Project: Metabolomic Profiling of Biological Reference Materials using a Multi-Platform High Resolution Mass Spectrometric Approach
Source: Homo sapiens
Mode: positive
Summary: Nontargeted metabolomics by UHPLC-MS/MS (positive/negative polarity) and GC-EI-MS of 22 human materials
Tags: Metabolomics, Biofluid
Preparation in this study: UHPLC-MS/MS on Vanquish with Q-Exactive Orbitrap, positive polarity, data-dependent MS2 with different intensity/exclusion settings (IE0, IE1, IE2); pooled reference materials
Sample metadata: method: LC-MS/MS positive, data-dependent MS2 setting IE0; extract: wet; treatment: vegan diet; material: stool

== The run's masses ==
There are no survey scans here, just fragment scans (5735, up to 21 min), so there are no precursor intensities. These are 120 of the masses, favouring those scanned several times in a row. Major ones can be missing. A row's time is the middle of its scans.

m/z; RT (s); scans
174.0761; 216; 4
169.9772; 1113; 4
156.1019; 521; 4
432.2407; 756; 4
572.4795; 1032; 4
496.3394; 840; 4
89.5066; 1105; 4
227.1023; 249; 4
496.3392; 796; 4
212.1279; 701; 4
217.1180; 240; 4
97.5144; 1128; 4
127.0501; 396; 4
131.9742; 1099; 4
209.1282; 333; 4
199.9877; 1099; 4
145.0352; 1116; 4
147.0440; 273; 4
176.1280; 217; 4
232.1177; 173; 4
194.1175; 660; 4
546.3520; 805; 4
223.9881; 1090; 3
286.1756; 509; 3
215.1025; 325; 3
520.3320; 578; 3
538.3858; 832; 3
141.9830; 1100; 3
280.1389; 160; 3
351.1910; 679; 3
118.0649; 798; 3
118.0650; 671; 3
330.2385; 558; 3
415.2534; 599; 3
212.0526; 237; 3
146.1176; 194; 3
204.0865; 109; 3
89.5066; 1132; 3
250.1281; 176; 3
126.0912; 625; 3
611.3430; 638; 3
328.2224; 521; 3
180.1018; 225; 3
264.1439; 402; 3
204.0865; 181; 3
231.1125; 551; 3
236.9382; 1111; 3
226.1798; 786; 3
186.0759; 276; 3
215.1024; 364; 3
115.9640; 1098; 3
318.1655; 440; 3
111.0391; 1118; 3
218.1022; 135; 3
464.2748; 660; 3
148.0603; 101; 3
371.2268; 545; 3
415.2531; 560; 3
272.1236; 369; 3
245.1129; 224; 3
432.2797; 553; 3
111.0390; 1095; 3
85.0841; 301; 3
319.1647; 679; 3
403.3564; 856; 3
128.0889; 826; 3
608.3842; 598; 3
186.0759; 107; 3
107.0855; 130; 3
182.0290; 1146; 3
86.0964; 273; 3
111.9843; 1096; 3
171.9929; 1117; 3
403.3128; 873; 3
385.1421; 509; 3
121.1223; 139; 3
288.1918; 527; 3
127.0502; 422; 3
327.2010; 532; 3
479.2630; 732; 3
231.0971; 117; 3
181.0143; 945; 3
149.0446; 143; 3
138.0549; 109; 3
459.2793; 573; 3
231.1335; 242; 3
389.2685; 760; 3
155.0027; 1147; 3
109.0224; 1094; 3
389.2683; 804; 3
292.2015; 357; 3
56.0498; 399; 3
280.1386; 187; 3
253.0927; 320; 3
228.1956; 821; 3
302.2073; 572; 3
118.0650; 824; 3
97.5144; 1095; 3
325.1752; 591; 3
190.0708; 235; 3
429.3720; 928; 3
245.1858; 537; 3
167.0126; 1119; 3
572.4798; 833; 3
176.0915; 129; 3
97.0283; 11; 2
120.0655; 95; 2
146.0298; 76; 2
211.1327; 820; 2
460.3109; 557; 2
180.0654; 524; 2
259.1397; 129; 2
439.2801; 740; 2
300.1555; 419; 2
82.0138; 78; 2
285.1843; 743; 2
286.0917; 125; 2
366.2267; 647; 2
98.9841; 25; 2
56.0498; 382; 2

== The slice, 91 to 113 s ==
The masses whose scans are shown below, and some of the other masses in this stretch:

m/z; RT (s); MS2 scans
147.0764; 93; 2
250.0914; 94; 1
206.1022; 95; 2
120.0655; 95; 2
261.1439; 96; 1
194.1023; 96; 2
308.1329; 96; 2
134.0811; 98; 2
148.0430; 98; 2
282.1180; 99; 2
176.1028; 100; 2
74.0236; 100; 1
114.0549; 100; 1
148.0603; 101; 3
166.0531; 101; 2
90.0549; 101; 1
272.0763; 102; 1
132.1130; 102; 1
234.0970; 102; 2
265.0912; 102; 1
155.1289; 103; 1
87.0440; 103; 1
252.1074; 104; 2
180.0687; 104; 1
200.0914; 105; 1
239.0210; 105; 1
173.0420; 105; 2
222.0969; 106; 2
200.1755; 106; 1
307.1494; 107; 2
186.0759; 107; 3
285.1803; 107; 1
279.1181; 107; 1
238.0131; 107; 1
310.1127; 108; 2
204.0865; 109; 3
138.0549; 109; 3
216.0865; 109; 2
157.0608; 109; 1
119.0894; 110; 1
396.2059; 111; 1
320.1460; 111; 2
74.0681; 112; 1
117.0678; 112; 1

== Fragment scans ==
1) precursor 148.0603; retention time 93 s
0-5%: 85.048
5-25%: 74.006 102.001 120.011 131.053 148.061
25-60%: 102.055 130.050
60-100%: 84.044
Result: C5H9NO4, seen as [M+H]+. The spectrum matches glutamic acid, NC(CCC(=O)O)C(=O)O (MSI level 2). Belongs to Organic acids and derivatives > Carboxylic acids and derivatives.
Peak formulas, by exact mass:
84.044 C4H6NO+ loss of CH2O2 + H2O
102.055 C4H8NO2+ loss of CH2O2
130.050 C5H8NO3+ loss of H2O
148.061 C5H10NO4+ (precursor)

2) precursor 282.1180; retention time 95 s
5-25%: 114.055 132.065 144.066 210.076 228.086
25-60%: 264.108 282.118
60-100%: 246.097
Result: Likely formula C10H19NO8 ([M+H]+, ion C10H20NO8+).
Peak formulas, by exact mass:
114.055 C5H8NO2+ loss of C5H12O6
132.065 C5H10NO3+ loss of C5H10O5
144.066 C6H10NO3+ loss of C4H10O5
210.076 C10H12NO4+
228.086 C10H14NO5+ loss of 3 H2O
246.097 C10H16NO6+ loss of 2 H2O
264.108 C10H18NO7+ loss of H2O
282.118 C10H20NO8+ (precursor)

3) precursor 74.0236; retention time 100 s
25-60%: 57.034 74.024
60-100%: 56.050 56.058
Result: Ion formula probably C2H4NO2+. Possibly formed in the source.

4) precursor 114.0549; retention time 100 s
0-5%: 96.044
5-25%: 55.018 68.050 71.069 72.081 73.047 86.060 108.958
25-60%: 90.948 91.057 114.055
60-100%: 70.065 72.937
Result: Likely formula C5H7NO2 ([M+H]+, ion C5H8NO2+). Some main peaks are unassigned, so the spectrum may be mixed.

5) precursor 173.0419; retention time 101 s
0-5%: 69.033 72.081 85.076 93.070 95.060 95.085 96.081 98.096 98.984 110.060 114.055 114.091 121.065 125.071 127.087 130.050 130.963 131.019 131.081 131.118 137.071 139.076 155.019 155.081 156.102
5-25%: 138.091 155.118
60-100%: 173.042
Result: Ion formula probably C5H10NaO5+. Another ion of the same compound would help confirm this.

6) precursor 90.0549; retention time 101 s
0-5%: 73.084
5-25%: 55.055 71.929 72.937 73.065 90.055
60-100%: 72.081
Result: Composition C3H8NO2+; not identified further. Some main peaks are unassigned, so the spectrum may be mixed.

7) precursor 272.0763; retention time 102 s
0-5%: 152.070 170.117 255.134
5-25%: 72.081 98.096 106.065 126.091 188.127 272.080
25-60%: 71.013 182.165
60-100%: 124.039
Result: Fragments with one fitting formula: 126.091 C7H12NO+, 124.039 C6H6NO2+, 106.065 C7H8N+, 98.096 C6H12N+, 72.081 C4H10N+, 71.013 C3H3O2+.

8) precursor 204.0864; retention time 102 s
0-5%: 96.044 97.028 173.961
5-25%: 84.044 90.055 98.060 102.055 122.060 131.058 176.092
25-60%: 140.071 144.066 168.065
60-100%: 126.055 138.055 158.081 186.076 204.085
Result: Precursor loses H2O to 186.076, CH2O2 to 158.081, C2H4O2 to 144.066, CH2O2 + H2O to 140.071. Fragments with one fitting formula: 158.081 C7H12NO3+, 144.066 C6H10NO3+, 140.071 C7H10NO2+, 138.055 C7H8NO2+, 126.055 C6H8NO2+, 102.055 C4H8NO2+, 98.060 C5H8NO+, 90.055 C3H8NO2+, 84.044 C4H6NO+. Commonly read as 84.044 (glutamate or glutamine fragment), though other structures fit.

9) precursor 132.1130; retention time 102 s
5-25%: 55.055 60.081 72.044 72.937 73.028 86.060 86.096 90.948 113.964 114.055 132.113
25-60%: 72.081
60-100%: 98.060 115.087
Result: Tentatively N-carbamoylputrescine, NCCCCNC(N)=O (C5H13N3O, [M+H]+). Class: Carboximidic acids and derivatives.
Ranked candidates for C5H13N3O [M+H]+:
0.53 N-carbamoylputrescine, NCCCCNC(N)=O
0.47 not listed
Peak formulas, by exact mass:
55.055 C4H7+ loss of CH7N3O
60.081 C3H10N+ loss of C2H4N2O
72.044 C3H6NO+ loss of C2H8N2
72.081 C4H10N+ loss of CH4N2O
86.060 C4H8NO+ loss of CH6N2
115.087 C5H11N2O+ loss of NH3
132.113 C5H14N3O+ (precursor)

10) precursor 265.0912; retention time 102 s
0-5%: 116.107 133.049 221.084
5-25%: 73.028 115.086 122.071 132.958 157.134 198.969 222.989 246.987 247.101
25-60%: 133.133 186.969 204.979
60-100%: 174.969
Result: Ion formula probably C10H17O8+. Another ion of the same compound would help confirm this. Some main peaks are unassigned, so the spectrum may be mixed.

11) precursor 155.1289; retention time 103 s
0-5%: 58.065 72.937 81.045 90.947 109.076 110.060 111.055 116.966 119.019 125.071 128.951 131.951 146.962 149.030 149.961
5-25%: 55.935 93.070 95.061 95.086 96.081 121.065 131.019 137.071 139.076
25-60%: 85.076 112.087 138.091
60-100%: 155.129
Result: Likely formula C7H14N4 ([M+H]+, ion C7H15N4+).

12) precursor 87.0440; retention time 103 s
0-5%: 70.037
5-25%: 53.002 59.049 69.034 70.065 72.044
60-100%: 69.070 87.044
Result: Precursor loses H2O to 69.034, CO to 59.049. Fragments with one fitting formula: 69.034 C4H5O+, 59.049 C3H7O+.

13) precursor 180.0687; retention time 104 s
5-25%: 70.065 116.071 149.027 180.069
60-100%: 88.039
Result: Likely 2-(methylamino)-4-methylsulfinylbutanoic acid, CNC(CC[S+](C)[O-])C(=O)O (C6H13NO3S, [M+H]+). Class: Carboxylic acids and derivatives.
Ranked candidates for C6H13NO3S [M+H]+:
0.74 2-(methylamino)-4-methylsulfinylbutanoic acid, CNC(CC[S+](C)[O-])C(=O)O
0.26 not listed
Peak formulas, by exact mass:
70.065 C4H8N+ loss of C2H6O3S
88.039 C3H6NO2+ loss of C3H8OS
116.071 C5H10NO2+ loss of CH4OS
149.027 C5H9O3S+ loss of CH5N
180.069 C6H14NO3S+ (precursor)

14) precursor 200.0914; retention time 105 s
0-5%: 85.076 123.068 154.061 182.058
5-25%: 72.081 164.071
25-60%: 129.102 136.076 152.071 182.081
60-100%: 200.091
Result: Composition C9H14NO4+; not identified further.
Peak formulas, by exact mass:
72.081 C4H10N+ loss of C5H4O4
136.076 C8H10NO+ loss of CH2O2 + H2O
152.071 C8H10NO2+ loss of CH4O2
164.071 C9H10NO2+ loss of 2 H2O
182.081 C9H12NO3+ loss of H2O
200.091 C9H14NO4+ (precursor)

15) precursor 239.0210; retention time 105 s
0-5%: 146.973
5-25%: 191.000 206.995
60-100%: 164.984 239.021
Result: Probably not a sample metabolite as such: iron adduct ion, FeC6H15O6+.

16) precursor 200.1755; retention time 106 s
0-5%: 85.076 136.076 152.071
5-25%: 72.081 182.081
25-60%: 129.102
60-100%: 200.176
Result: Ion formula probably C10H22N3O+. This spectrum alone may not be enough to confirm it.
Peak formulas, by exact mass:
72.081 C4H10N+ loss of C6H12N2O
85.076 C4H9N2+ loss of C6H13NO
129.102 C6H13N2O+ loss of C4H9N
200.176 C10H22N3O+ (precursor)

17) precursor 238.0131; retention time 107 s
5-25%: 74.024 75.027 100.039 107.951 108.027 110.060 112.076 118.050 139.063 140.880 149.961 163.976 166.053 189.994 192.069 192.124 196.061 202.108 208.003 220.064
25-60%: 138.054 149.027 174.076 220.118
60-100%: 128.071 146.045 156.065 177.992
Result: Likely inorganic or metal-containing ion. A better scan would help confirm this.

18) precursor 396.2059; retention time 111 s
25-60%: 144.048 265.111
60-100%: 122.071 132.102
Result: Fragments with one fitting formula: 132.102 C6H14NO2+, 122.071 C6H8N3+. Candidate ion formulas, none certain: C18H30N5O3S+, score 0.32.

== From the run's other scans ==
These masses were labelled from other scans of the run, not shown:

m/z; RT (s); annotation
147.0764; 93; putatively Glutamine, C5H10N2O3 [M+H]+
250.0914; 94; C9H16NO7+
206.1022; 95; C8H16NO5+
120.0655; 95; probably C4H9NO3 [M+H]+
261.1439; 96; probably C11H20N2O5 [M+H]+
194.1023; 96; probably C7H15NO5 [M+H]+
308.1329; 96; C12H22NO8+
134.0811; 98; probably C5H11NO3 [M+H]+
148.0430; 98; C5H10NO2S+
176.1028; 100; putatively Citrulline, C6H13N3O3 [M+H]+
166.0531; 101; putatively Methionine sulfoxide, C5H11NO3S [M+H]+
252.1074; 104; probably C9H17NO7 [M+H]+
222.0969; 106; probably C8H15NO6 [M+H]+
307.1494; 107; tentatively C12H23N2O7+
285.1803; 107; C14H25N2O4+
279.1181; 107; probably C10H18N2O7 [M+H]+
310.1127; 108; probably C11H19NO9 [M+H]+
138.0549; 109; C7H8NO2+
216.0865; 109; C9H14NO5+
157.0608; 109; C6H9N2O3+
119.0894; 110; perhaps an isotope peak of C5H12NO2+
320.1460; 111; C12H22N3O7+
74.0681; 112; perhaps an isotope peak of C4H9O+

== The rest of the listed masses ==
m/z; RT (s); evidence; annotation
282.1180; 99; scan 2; probably C10H19NO8 [M+H]+
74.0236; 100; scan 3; tentatively C2H4NO2+
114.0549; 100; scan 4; probably C5H7NO2 [M+H]+ (the spectrum may be mixed)
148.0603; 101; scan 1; putatively glutamic acid, C5H9NO4 [M+H]+
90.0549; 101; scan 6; probably C3H8NO2+ (the spectrum may be mixed)
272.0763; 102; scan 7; unlabelled
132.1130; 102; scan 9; tentatively N-carbamoylputrescine, C5H13N3O [M+H]+
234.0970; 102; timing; probably [M+H-H2O]+ of the molecule that gives 252.1074 (C9H17NO7)
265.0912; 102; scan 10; tentatively C10H17O8+ (the spectrum may be mixed)
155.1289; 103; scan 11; probably C7H14N4 [M+H]+
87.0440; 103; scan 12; unlabelled
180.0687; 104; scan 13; likely 2-(methylamino)-4-methylsulfinylbutanoic acid, C6H13NO3S [M+H]+
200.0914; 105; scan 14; C9H14NO4+
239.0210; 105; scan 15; probably an iron adduct ion
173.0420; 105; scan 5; tentatively C5H10NaO5+
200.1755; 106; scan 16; tentatively C10H22N3O+
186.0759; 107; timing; probably [M+H-2H2O]+ of the molecule that gives 222.0969 (C8H15NO6)
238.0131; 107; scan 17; probably an inorganic or metal-containing ion
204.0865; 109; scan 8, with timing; probably [M+H-H2O]+ of the molecule that gives 222.0969 (C8H15NO6)
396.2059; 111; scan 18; unlabelled
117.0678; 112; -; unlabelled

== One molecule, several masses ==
- At 104 s, 2 masses probably come from one molecule, C9H17NO7: 252.1074 [M+H]+ and 234.0970 [M+H-H2O]+.
- At 106 s, 3 masses probably come from one molecule, C8H15NO6: 222.0969 [M+H]+, 204.0865 [M+H-H2O]+ and 186.0759 [M+H-2H2O]+.